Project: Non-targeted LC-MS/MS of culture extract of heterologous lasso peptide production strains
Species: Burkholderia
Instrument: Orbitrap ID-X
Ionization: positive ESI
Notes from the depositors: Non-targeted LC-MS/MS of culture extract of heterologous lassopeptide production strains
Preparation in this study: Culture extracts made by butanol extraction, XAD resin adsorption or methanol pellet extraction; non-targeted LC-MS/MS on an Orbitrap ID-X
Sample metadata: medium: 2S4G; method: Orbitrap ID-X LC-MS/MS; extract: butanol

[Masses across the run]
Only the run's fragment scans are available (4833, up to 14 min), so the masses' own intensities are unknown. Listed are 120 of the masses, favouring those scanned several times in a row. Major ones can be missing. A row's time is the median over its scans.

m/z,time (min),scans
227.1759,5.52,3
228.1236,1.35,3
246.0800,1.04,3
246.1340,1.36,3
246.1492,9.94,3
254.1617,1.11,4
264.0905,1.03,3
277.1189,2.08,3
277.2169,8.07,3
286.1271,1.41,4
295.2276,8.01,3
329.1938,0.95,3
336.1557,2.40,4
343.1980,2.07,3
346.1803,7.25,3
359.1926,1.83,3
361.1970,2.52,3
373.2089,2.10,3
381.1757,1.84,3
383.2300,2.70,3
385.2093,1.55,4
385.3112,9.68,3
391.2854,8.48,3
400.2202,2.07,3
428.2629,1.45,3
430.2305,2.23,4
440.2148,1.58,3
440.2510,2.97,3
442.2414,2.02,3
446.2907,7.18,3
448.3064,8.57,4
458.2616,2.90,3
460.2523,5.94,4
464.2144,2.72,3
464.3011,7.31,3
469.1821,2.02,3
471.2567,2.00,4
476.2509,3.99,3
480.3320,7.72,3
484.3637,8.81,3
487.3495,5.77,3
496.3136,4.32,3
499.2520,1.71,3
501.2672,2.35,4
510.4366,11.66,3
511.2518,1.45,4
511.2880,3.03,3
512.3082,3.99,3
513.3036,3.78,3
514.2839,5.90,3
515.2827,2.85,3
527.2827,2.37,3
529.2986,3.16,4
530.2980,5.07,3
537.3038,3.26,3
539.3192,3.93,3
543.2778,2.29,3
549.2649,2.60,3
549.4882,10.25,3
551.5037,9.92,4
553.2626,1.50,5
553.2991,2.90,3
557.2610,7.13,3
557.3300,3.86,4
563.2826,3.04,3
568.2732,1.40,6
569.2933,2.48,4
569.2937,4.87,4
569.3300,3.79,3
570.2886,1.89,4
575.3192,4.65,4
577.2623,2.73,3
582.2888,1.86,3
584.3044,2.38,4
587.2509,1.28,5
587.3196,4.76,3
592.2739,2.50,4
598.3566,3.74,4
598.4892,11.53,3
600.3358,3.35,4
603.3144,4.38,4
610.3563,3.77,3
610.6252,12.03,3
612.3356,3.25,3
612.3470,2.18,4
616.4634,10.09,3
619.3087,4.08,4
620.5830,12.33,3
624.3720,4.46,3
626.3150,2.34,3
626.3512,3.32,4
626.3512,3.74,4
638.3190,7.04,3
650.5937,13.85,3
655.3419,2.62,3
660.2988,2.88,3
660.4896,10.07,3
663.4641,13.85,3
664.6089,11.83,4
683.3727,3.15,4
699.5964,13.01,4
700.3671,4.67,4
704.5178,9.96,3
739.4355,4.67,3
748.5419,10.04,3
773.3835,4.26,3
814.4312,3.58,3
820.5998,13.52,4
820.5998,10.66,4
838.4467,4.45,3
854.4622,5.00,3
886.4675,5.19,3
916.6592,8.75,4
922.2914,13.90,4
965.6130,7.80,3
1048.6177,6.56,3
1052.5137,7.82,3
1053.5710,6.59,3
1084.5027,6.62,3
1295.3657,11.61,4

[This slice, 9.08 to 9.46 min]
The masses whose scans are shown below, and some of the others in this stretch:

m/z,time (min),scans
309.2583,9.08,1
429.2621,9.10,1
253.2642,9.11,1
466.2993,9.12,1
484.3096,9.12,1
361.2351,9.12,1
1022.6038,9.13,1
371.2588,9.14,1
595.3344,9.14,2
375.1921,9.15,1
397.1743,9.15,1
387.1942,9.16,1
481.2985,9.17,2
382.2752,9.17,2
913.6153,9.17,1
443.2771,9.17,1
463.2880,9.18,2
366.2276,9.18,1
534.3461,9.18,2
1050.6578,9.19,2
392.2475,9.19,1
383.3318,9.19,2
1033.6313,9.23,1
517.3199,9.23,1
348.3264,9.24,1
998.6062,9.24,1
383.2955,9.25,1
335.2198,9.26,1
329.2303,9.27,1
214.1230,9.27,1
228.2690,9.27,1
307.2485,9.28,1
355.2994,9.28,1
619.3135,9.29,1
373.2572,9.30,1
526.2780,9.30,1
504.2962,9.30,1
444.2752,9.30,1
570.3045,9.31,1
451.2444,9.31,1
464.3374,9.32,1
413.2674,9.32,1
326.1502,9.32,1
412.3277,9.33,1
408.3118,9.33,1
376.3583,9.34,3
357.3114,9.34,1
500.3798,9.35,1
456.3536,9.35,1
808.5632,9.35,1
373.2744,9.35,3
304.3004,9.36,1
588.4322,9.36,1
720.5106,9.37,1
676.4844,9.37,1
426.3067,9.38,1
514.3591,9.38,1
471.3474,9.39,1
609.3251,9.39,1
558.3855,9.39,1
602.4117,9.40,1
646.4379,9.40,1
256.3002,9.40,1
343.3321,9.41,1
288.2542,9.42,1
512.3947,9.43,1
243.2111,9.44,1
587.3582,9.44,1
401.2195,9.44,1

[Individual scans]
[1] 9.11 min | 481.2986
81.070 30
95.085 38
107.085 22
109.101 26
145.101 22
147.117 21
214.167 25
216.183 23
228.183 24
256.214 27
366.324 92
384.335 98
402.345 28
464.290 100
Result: Ion formula C27H45O5S+; adduct and structure open. A better scan would help confirm this. Much of the strong signal is not assigned to this ion.

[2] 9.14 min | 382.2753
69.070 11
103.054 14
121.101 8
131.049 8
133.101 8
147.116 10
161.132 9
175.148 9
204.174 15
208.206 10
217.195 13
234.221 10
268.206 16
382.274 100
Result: Ion formula C25H36NO2+; adduct and structure open. A better scan would help confirm this.
Peak assignments:
  m/z 382.274 C25H36NO2+ precursor
  m/z 268.206 C19H26N+ (C6H10O2 lost)
  m/z 234.221 C16H28N+ (C9H8O2 lost)
  m/z 217.195 C16H25+ (C9H11NO2 lost)
  m/z 208.206 C14H26N+ (C11H10O2 lost)
  m/z 204.174 C14H22N+ (C11H14O2 lost)
  m/z 175.148 C13H19+
  m/z 161.132 C12H17+
  m/z 147.116 C11H15+
  m/z 133.101 C10H13+
  m/z 131.049 C9H7O+
  m/z 121.101 C9H13+
  m/z 103.054 C8H7+
  m/z 69.070 C5H9+

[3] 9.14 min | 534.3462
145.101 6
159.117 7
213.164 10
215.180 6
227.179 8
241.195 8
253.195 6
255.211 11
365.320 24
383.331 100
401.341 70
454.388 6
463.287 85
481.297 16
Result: Ion C27H52NO7S+, likely [M+NH4]+ of C27H48O7S; structure open.

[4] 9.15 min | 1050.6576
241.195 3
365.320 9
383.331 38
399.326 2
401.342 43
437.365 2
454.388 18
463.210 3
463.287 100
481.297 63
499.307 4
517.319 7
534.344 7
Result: Appears at about the same time as scan 3, and together they fit one molecule, C27H48O7S, as [M+NH4]+ there and [2M+NH4]+ here. So this ion is probably C54H100NO14S2+.
Peak assignments:
  m/z 463.287 C27H43O4S+
  m/z 454.388 C27H52NO4+
  m/z 401.342 C27H45O2+
  m/z 383.331 C27H43O+
  m/z 365.320 C27H41+

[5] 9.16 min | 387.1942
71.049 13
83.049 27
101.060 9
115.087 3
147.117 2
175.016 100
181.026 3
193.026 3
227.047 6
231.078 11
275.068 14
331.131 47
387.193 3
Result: Ion formula probably C21H27N2O5+.

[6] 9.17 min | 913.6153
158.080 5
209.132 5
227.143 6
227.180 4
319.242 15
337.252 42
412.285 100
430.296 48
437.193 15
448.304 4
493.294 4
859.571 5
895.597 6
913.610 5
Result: Tentatively CC(CCC(=O)NCC(=O)OC1CCC2(C)C(C1)CC(O)C1C2CC(O)C2(C)C(C(C)CCC(=O)NCC(=O)O)CCC12)C1CCC2C3C(O)CC4CC(O)CCC4(C)C3CC(O)C12C or a related isomer (C52H84N2O11, [M+H]+).
Peak assignments:
  m/z 913.610 C52H85N2O11+ precursor
  m/z 859.571 C48H79N2O11+ (C4H6 lost)
  m/z 493.294 C31H41O5+
  m/z 448.304 C26H42NO5+
  m/z 437.193 C21H29N2O8+
  m/z 430.296 C26H40NO4+
  m/z 412.285 C26H38NO3+
  m/z 337.252 C24H33O+
  m/z 319.242 C24H31+
  m/z 227.143 C16H19O+
  m/z 209.132 C16H17+
  m/z 158.080 C7H12NO3+
Chance of each structure for C52H84N2O11 [M+H]+:
  CC(CCC(=O)NCC(=O)OC1CCC2(C)C(C1)CC(O)C1C2CC(O)C2(C)C(C(C)CCC(=O)NCC(=O)O)CCC12)C1CCC2C3C(O)CC4CC(O)CCC4(C)C3CC(O)C12C 38%
  other 62%

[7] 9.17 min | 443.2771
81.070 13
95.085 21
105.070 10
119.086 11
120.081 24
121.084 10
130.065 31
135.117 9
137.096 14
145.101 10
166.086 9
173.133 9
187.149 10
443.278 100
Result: By mass alone: 173.133 C13H17+, 145.101 C11H13+, 137.096 C9H13O+, 135.117 C10H15+, 130.065 C9H8N+, 120.081 C8H10N+, 119.086 C9H11+, 105.070 C8H9+, 95.085 C7H11+, 81.070 C6H9+. Commonly read as 130.065 (indole methylene), 120.081 (phenylalanine immonium), though other structures fit.

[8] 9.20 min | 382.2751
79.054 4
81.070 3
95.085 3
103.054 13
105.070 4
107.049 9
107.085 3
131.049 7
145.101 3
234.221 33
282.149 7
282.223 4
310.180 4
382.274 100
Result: Candidate ion formulas, none certain: C25H36NO2+ 0.90. If C25H36NO2+: fragments: 310.180 C20H24NO2+, 282.149 C18H20NO2+, 234.221 C16H28N+, 145.101 C11H13+, 131.049 C9H7O+, 107.085 C8H11+, 107.049 C7H7O+, 105.070 C8H9+, 103.054 C8H7+, 95.085 C7H11+, 81.070 C6H9+, 79.054 C6H7+.

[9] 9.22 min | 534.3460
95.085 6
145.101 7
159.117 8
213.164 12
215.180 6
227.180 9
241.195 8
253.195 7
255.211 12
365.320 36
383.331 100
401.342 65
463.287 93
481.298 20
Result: Ion C27H52NO7S+, likely [M+NH4]+ of C27H48O7S; structure open.

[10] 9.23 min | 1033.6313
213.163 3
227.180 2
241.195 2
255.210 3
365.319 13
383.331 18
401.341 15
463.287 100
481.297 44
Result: Ion C54H97O14S2+, likely [2M+H]+ of C27H48O7S; structure open. This ion alone may not settle the call.
Peak assignments:
  m/z 463.287 C27H43O4S+
  m/z 401.341 C27H45O2+
  m/z 383.331 C27H43O+
  m/z 365.319 C27H41+

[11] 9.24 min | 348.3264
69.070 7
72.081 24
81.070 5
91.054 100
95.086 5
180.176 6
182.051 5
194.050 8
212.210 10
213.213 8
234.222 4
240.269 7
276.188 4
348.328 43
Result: Ion C23H42NO+, likely [M]+ of C23H42NO; structure open. Likely class: Benzene and substituted derivatives.
Peak assignments:
  m/z 348.328 C23H42NO+ precursor
  m/z 240.269 C16H34N+ (C7H8O lost)
  m/z 234.222 C16H28N+ (C7H14O lost)
  m/z 180.176 C12H22N+ (C11H20O lost)
  m/z 95.086 C7H11+
  m/z 91.054 C7H7+
  m/z 81.070 C6H9+
  m/z 72.081 C4H10N+
  m/z 69.070 C5H9+

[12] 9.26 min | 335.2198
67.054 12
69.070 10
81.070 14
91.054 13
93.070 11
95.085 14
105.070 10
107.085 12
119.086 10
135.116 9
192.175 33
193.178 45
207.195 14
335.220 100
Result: Ion formula C18H32NaO4+; adduct and structure open. This ion alone may not settle the call.
Peak assignments:
  m/z 335.220 C18H32NaO4+ precursor
  m/z 135.116 C10H15+
  m/z 119.086 C9H11+
  m/z 107.085 C8H11+
  m/z 105.070 C8H9+
  m/z 95.085 C7H11+
  m/z 93.070 C7H9+
  m/z 91.054 C7H7+
  m/z 81.070 C6H9+
  m/z 69.070 C5H9+
  m/z 67.054 C5H7+

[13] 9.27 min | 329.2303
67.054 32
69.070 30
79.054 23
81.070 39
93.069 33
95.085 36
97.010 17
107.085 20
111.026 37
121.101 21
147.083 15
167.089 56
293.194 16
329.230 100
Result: Ion formula C16H34NaO5+; adduct and structure open. Likely class: Organooxygen compounds. This ion alone may not settle the call.
Peak assignments:
  m/z 329.230 C16H34NaO5+ precursor
  m/z 121.101 C9H13+
  m/z 107.085 C8H11+
  m/z 95.085 C7H11+
  m/z 93.069 C7H9+
  m/z 81.070 C6H9+
  m/z 79.054 C6H7+
  m/z 69.070 C5H9+
  m/z 67.054 C5H7+

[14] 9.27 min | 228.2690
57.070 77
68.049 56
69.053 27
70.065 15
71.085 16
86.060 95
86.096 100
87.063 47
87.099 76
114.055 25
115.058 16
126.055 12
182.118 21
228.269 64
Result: Ion formula C15H34N+; adduct and structure open.

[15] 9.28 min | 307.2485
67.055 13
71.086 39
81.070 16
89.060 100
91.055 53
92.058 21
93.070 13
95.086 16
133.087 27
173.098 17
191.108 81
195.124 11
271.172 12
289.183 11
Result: Tentatively CCCCCCCCOCCOCCOCCOCCO (C16H34O5, [M+H]+). Likely class: Organooxygen compounds. A better scan would help confirm this.
Peak assignments:
  m/z 133.087 C6H13O3+ (C10H22O2 lost)
  m/z 95.086 C7H11+
  m/z 93.070 C7H9+
  m/z 91.055 C7H7+
  m/z 89.060 C4H9O2+
  m/z 81.070 C6H9+
  m/z 71.086 C5H11+
  m/z 67.055 C5H7+
Chance of each structure for C16H34O5 [M+H]+:
  CCCCCCCCOCCOCCOCCOCCO 63%
  other 37%

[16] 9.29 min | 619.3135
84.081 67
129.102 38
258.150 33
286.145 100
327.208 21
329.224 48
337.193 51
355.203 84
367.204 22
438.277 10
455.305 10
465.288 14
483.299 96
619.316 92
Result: By mass alone: 129.102 C6H13N2O+, 84.081 C5H10N+. Commonly read as 84.081 (lysine or pipecolate immonium), though other structures fit. Candidate ion formulas, none certain: C26H47N6O9S+ 0.15.

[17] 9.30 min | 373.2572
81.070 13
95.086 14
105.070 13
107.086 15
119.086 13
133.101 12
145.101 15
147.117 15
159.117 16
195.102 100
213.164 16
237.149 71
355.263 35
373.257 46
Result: By mass alone: 159.117 C12H15+, 147.117 C11H15+, 145.101 C11H13+, 133.101 C10H13+, 119.086 C9H11+, 107.086 C8H11+, 105.070 C8H9+, 95.086 C7H11+, 81.070 C6H9+.

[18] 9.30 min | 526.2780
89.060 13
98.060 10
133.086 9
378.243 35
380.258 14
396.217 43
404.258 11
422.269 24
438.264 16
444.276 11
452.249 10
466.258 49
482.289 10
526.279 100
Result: Tentatively Spliceostatin B, C=C1CC(C=CC(C)=CCC2OC(C)C(NC(=O)C=CC(C)OC(C)=O)CC2C)OC(CC(=O)O)C1 or a related isomer (C28H41NO7, [M+Na]+).
Peak assignments:
  m/z 526.279 C28H41NNaO7+ precursor
  m/z 482.289 C27H41NNaO5+ (CO2 lost)
  m/z 444.276 C26H38NO5+ (C2H3NaO2 lost)
  m/z 438.264 C27H36NO4+
  m/z 422.269 C27H36NO3+
  m/z 396.217 C24H30NO4+
  m/z 380.258 C25H34NO2+ (C3H7NaO5 lost)
  m/z 378.243 C25H32NO2+
  m/z 98.060 C5H8NO+
Chance of each structure for C28H41NO7 [M+Na]+:
  Spliceostatin B, C=C1CC(C=CC(C)=CCC2OC(C)C(NC(=O)C=CC(C)OC(C)=O)CC2C)OC(CC(=O)O)C1 12%
  CC(=O)OC(C)C=CC(=O)NC1CC(C)C(CC=C(C)C=CC2OC3(CC3)CC3(CO3)C2O)OC1C 6%
  CC(=O)OC(C)C=CC(=O)NC1CC(C)C(CC=C(C)C=CC2CC3(CO3)CC(CC=O)O2)OC1C 4%
  other 78%

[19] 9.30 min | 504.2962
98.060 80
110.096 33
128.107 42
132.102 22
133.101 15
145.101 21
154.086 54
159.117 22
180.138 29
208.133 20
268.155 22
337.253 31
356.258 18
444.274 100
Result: Elutes with scan 18, and the two masses fit one molecule, C28H41NO7, as [M+Na]+ there and [M+H]+ here. So this ion is probably C28H42NO7+.
Peak assignments:
  m/z 444.274 C26H38NO5+ (C2H4O2 lost)
  m/z 356.258 C23H34NO2+ (C5H8O5 lost)
  m/z 337.253 C24H33O+ (C4H9NO6 lost)
  m/z 268.155 C14H22NO4+
  m/z 208.133 C12H18NO2+
  m/z 180.138 C11H18NO+
  m/z 159.117 C12H15+
  m/z 154.086 C8H12NO2+
  m/z 145.101 C11H13+
  m/z 133.101 C10H13+
  m/z 132.102 C6H14NO2+
  m/z 128.107 C7H14NO+
  m/z 110.096 C7H12N+
  m/z 98.060 C5H8NO+
Chance of each structure:
  CC(=O)OC(C)C=CC(=O)NC1CC(C)C(CC=C(C)C=CC2OC3(CC3)CC3(CO3)C2O)OC1C as [M+H]+ 18%
  Spliceostatin B, C=C1CC(C=CC(C)=CCC2OC(C)C(NC(=O)C=CC(C)OC(C)=O)CC2C)OC(CC(=O)O)C1 as [M+H]+ 9%
  COC1(C)CC2(CO2)C(O)C(C=CC(C)=CCC2OC(C)C(NC(=O)C=CC(C)OC(C)=O)CC2C)O1 as [M+H-H2O]+ 3%
  other 70%

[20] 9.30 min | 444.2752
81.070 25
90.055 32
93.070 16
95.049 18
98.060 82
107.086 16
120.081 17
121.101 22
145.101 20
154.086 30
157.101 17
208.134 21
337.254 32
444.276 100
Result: Tentatively CC(=O)OC(C)C=CC(=O)NC1CC(C)C(CC=C(C)C=CC2CC3(CCO2)CO3)OC1C or a related isomer (C26H39NO6, [M+H-H2O]+).
Peak assignments:
  m/z 444.276 C26H38NO5+ precursor
  m/z 337.254 C24H33O+ (C2H5NO4 lost)
  m/z 208.134 C12H18NO2+
  m/z 157.101 C12H13+
  m/z 154.086 C8H12NO2+
  m/z 145.101 C11H13+
  m/z 121.101 C9H13+
  m/z 120.081 C8H10N+
  m/z 107.086 C8H11+
  m/z 98.060 C5H8NO+
  m/z 95.049 C6H7O+
  m/z 93.070 C7H9+
  m/z 90.055 C3H8NO2+
  m/z 81.070 C6H9+
Chance of each structure:
  CC(=O)OC(C)C=CC(=O)NC1CC(C)C(CC=C(C)C=CC2CC3(CCO2)CO3)OC1C as [M+H-H2O]+ 35%
  CC(=O)OC(C)C=CC(=O)NC1CC(C)C(CC=C(C)CCC2OCCC3(CO3)C2O)OC1C as [M+H-2H2O]+ 4%
  other 61%

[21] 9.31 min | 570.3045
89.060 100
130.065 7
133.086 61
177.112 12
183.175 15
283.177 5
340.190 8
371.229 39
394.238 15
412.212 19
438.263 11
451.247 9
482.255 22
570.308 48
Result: Ion formula C30H45NNaO8+; adduct and structure open. This ion alone may not settle the call.
Peak assignments:
  m/z 570.308 C30H45NNaO8+ precursor
  m/z 482.255 C28H36NO6+
  m/z 412.212 C24H30NO5+
  m/z 394.238 C25H32NO3+
  m/z 340.190 C21H26NO3+
  m/z 183.175 C12H23O+
  m/z 130.065 C9H8N+

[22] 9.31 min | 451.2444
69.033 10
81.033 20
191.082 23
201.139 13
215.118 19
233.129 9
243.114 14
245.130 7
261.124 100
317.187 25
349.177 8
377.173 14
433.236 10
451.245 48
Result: Ion formula C23H35N2O7+; adduct and structure open.
Peak assignments:
  m/z 451.245 C23H35N2O7+ precursor
  m/z 349.177 C18H25N2O5+ (C5H10O2 lost)
  m/z 317.187 C18H25N2O3+ (C5H10O4 lost)
  m/z 261.124 C14H17N2O3+ (C9H18O4 lost)
  m/z 243.114 C14H15N2O2+
  m/z 233.129 C13H17N2O2+
  m/z 215.118 C13H15N2O+
  m/z 201.139 C13H17N2+
  m/z 191.082 C10H11N2O2+
  m/z 81.033 C5H5O+
  m/z 69.033 C4H5O+

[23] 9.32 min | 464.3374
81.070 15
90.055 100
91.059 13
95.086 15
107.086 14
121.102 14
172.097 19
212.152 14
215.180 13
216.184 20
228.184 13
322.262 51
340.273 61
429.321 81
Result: Likely Ala-DCA, CC(NC(=O)CCC(C)C1CCC2C3CCC4CC(O)CCC4(C)C3CC(O)C12C)C(=O)O or a close isomer (C27H45NO5, [M+H]+).

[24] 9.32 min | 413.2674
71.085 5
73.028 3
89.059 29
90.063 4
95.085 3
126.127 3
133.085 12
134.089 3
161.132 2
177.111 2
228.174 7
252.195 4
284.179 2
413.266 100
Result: Ion formula probably C24H38NaO4+.
Peak assignments:
  m/z 413.266 C24H38NaO4+ precursor
  m/z 161.132 C12H17+
  m/z 95.085 C7H11+
  m/z 73.028 C3H5O2+
  m/z 71.085 C5H11+
Chance of each structure for C24H38O4 [M+Na]+:
  3a,7k-chenodeoxy-cholic-acid, CC(CCC(=O)O)C1CCC2C3C(=O)CC4CC(O)CCC4(C)C3CCC12C 10%
  other 90%

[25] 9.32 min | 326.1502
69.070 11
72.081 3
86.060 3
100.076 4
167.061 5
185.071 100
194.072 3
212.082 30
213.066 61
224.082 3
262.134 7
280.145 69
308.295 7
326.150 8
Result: Ion C18H20N3O3+, likely [M+H]+ of C18H19N3O3; structure open.
Peak assignments:
  m/z 326.150 C18H20N3O3+ precursor
  m/z 280.145 C17H18N3O+ (CH2O2 lost)
  m/z 262.134 C17H16N3+ (CH2O2 + H2O lost)
  m/z 213.066 C12H9N2O2+ (C6H11NO lost)
  m/z 212.082 C12H10N3O+ (C6H10O2 lost)
  m/z 185.071 C11H9N2O+ (C7H11NO2 lost)
  m/z 167.061 C11H7N2+ (C7H13NO3 lost)
  m/z 100.076 C5H10NO+
  m/z 69.070 C5H9+

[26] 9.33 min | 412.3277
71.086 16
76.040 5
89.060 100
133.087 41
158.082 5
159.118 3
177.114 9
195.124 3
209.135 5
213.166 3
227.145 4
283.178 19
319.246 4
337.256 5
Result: Ion C20H46NO7+, likely [M+NH4]+ of C20H42O7; structure open. Likely class: Organooxygen compounds.
Peak assignments:
  m/z 133.087 C6H13O3+
  m/z 89.060 C4H9O2+
  m/z 71.086 C5H11+
Chance of each structure for C20H42O7 [M+NH4]+:
  CCCCCCCCOCCOCCOCCOCCOCCOCCO 47%
  CCCCC(CC)COCCOCCOCCOCCOCCOCCO 4%
  other 49%

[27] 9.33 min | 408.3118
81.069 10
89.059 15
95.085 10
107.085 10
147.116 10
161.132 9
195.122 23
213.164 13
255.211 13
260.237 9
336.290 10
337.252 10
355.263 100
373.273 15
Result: Tentatively 7alpha-hydroxy-3-oxo-5beta-cholan-24-oate, CC(CCC(=O)O)C1CCC2C3C(O)CC4CC(=O)CCC4(C)C3CCC12C or a related isomer (C24H38O4, [M+NH4]+). Likely class: Steroids and steroid derivatives.
Peak assignments:
  m/z 373.273 C24H37O3+ (H2O + NH3 lost)
  m/z 355.263 C24H35O2+ (2 H2O + NH3 lost)
  m/z 337.252 C24H33O+
  m/z 336.290 C21H38NO2+ (C3H4O2 lost)
  m/z 260.237 C18H30N+ (C6H12O4 lost)
  m/z 213.164 C16H21+
  m/z 161.132 C12H17+
  m/z 147.116 C11H15+
  m/z 107.085 C8H11+
  m/z 95.085 C7H11+
  m/z 81.069 C6H9+

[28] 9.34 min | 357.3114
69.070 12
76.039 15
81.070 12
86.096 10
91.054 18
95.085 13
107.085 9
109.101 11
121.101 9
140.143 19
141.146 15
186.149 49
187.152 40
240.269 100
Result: Ion formula probably C20H41N2O3+. A better scan would help confirm this.
Peak assignments:
  m/z 240.269 C16H34N+ (C4H7NO3 lost)
  m/z 186.149 C10H20NO2+ (C10H21NO lost)
  m/z 140.143 C9H18N+
  m/z 121.101 C9H13+
  m/z 109.101 C8H13+
  m/z 107.085 C8H11+
  m/z 95.085 C7H11+
  m/z 91.054 C7H7+
  m/z 86.096 C5H12N+
  m/z 81.070 C6H9+
  m/z 76.039 C2H6NO2+
  m/z 69.070 C5H9+
Chance of each structure for C20H40N2O3 [M+H]+:
  N6-myristoyl lysine, CCCCCCCCCCCCCC(=O)NCCCCC(N)C(=O)O 7%
  Lys-C14:0, CCCCCCCCCCCCCC(=O)NC(CCCCN)C(=O)O 7%
  other 86%

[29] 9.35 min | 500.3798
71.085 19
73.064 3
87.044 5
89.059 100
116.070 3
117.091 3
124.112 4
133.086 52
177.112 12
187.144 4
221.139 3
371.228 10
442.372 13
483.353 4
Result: Tentatively CCCCCCCCOCCOCCOCCOCCOCCOCCOCCOCCO (C24H50O9, [M+NH4]+). Likely class: Organooxygen compounds.
Peak assignments:
  m/z 371.228 C16H35O9+ (C8H19N lost)
  m/z 177.112 C8H17O4+
  m/z 133.086 C6H13O3+
  m/z 89.059 C4H9O2+
  m/z 87.044 C4H7O2+
  m/z 71.085 C5H11+
Chance of each structure for C24H50O9 [M+NH4]+:
  CCCCCCCCOCCOCCOCCOCCOCCOCCOCCOCCO 64%
  other 36%

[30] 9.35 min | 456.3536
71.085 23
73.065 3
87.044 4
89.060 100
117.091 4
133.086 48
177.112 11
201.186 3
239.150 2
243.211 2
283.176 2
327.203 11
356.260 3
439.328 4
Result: Ion C22H50NO8+, likely [M+NH4]+ of C22H46O8; structure open. Likely class: Organooxygen compounds.
Peak assignments:
  m/z 327.203 C14H31O8+ (C8H19N lost)
  m/z 177.112 C8H17O4+
  m/z 133.086 C6H13O3+
  m/z 89.060 C4H9O2+
  m/z 71.085 C5H11+
Chance of each structure for C22H46O8 [M+NH4]+:
  CCCCCCCCOCCOCCOCCOCCOCCOCCOCCO 47%
  CCCCC(CC)COCCOCCOCCOCCOCCOCCOCCO 9%
  other 44%

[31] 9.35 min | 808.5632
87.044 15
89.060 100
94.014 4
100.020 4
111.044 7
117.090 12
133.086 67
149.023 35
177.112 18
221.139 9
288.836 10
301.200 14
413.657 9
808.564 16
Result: Ion formula probably C38H82NO16+. Likely class: Organooxygen compounds.
Peak assignments:
  m/z 808.564 C38H82NO16+ precursor
  m/z 301.200 C16H29O5+
  m/z 221.139 C10H21O5+
  m/z 177.112 C8H17O4+
  m/z 149.023 C8H5O3+
  m/z 133.086 C6H13O3+
  m/z 117.090 C6H13O2+
  m/z 111.044 C6H7O2+
  m/z 89.060 C4H9O2+
  m/z 87.044 C4H7O2+
Chance of each structure for C38H78O16 [M+NH4]+:
  OCCOCCOCCOCCOCCOCCOCCOCCCCCCCCCCOCCOCCOCCOCCOCCOCCOCCO (in silico) 12%
  CCCCCCCCOCCOCCOCCOCCOCCOCCOCCOCCOCCOCCOCCOCCOCCOCCOCCO 11%
  other 77%

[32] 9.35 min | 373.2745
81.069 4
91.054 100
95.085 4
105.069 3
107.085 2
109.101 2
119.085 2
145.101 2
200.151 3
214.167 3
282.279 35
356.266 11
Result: Comes out with scan 27, and together they fit one molecule, C24H38O4, as [M+NH4]+ there and [M+H-H2O]+ here. The ion is then C24H37O3+.
Peak assignments:
  m/z 95.085 C7H11+
  m/z 91.054 C7H7+

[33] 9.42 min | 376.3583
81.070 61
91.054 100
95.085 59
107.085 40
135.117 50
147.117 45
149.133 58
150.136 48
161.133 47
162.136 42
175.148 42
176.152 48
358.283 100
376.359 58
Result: Ion formula C25H46NO+; adduct and structure open. A better scan would help confirm this.
Peak assignments:
  m/z 376.359 C25H46NO+ precursor
  m/z 175.148 C13H19+
  m/z 161.133 C12H17+
  m/z 149.133 C11H17+
  m/z 147.117 C11H15+
  m/z 135.117 C10H15+
  m/z 107.085 C8H11+
  m/z 95.085 C7H11+
  m/z 91.054 C7H7+
  m/z 81.070 C6H9+

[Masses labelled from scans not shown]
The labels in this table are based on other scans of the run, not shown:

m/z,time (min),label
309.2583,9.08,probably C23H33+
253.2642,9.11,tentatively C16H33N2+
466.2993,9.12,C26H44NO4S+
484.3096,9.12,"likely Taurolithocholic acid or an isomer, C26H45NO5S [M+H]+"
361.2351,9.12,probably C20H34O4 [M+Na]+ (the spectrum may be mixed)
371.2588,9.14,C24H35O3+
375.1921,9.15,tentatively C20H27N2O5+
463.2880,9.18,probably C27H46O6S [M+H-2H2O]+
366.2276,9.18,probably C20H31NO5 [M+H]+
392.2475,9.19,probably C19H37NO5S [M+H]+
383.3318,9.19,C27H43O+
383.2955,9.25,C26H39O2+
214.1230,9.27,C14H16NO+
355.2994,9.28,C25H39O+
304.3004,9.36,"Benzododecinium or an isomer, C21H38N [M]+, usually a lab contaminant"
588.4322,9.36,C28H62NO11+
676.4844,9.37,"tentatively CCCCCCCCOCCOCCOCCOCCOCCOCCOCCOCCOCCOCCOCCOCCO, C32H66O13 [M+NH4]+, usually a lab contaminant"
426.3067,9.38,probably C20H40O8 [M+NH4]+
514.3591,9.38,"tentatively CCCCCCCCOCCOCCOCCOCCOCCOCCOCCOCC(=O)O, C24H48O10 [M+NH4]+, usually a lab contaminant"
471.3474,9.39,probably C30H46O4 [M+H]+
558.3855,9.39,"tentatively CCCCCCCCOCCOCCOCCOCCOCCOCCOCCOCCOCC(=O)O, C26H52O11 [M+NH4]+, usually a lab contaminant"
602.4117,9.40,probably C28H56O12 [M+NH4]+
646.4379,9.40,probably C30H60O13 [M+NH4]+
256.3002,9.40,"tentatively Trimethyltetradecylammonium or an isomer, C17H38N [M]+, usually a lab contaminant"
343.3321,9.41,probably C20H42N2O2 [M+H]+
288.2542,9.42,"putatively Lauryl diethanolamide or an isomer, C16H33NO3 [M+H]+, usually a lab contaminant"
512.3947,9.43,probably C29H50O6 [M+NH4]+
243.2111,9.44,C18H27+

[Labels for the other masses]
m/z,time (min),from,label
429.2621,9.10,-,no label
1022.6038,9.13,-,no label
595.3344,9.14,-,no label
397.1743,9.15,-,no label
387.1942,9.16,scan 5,tentatively C21H27N2O5+
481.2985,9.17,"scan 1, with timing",probably [M+H-2H2O]+ of the molecule that gives 534.3461 (C27H48O7S)
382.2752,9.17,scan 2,probably C25H36NO2+
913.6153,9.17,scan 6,"tentatively CC(CCC(=O)NCC(=O)OC1CCC2(C)C(C1)CC(O)C1C2CC(O)C2(C)C(C(C)CCC(=O)NCC(=O)O)CCC12)C1CCC2C3C(O)CC4CC(O)CCC4(C)C3CC(O)C12C or an isomer, C52H84N2O11 [M+H]+"
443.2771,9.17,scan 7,no label
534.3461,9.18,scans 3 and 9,probably C27H48O7S [M+NH4]+
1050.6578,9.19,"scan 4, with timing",probably [2M+NH4]+ of the molecule that gives 534.3461 (C27H48O7S)
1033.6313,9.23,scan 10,probably C27H48O7S [2M+H]+
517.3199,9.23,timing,probably [M+H]+ of the molecule that gives 534.3461 (C27H48O7S)
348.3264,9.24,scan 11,probably C23H42NO [M]+
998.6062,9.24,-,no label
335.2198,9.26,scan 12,probably C18H32NaO4+
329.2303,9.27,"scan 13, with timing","probably [M+Na]+ of the molecule that gives 307.2485 (tentatively CCCCCCCCOCCOCCOCCOCCO), usually a lab contaminant"
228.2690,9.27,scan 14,probably C15H34N+
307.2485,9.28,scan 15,"tentatively CCCCCCCCOCCOCCOCCOCCO, C16H34O5 [M+H]+, usually a lab contaminant"
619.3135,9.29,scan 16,no label
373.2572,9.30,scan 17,no label
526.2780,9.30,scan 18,"tentatively Spliceostatin B or an isomer, C28H41NO7 [M+Na]+"
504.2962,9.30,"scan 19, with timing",probably [M+H]+ of the molecule that gives 526.2780 (tentatively Spliceostatin B or an isomer)
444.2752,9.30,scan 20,"tentatively CC(=O)OC(C)C=CC(=O)NC1CC(C)C(CC=C(C)C=CC2CC3(CCO2)CO3)OC1C or an isomer, C26H39NO6 [M+H-H2O]+"
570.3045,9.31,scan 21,probably C30H45NNaO8+
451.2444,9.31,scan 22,C23H35N2O7+
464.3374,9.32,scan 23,"likely Ala-DCA or an isomer, C27H45NO5 [M+H]+"
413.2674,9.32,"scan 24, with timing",probably [M+Na]+ of the molecule that gives 408.3118 (tentatively 7alpha-hydroxy-3-oxo-5beta-cholan-24-oate or an isomer)
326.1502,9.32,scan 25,probably C18H19N3O3 [M+H]+
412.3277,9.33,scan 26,probably C20H42O7 [M+NH4]+
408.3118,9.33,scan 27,"tentatively 7alpha-hydroxy-3-oxo-5beta-cholan-24-oate or an isomer, C24H38O4 [M+NH4]+"
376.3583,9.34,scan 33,probably C25H46NO+
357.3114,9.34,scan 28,tentatively C20H41N2O3+
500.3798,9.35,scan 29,"tentatively CCCCCCCCOCCOCCOCCOCCOCCOCCOCCOCCO, C24H50O9 [M+NH4]+, usually a lab contaminant"
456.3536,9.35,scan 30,probably C22H46O8 [M+NH4]+
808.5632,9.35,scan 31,tentatively C38H82NO16+
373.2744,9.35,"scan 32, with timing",probably [M+H-H2O]+ of the molecule that gives 408.3118 (tentatively 7alpha-hydroxy-3-oxo-5beta-cholan-24-oate or an isomer)
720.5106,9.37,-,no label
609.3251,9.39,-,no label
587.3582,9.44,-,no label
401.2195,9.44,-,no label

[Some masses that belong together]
- At 9.18 min, 4 masses probably come from one molecule, C27H48O7S: 534.3461 [M+NH4]+, 517.3199 [M+H]+, 481.2985 [M+H-2H2O]+ and 1050.6578 [2M+NH4]+.
- At 9.28 min, 2 masses probably come from one molecule, tentatively CCCCCCCCOCCOCCOCCOCCO (C16H34O5), usually a lab contaminant: 307.2485 [M+H]+ and 329.2303 [M+Na]+.
- At 9.30 min, 2 masses probably come from one molecule, tentatively Spliceostatin B or an isomer (C28H41NO7): 526.2780 [M+Na]+ and 504.2962 [M+H]+.
- At 9.33 min, 3 masses probably come from one molecule, tentatively 7alpha-hydroxy-3-oxo-5beta-cholan-24-oate or an isomer (C24H38O4): 408.3118 [M+NH4]+, 413.2674 [M+Na]+ and 373.2744 [M+H-H2O]+.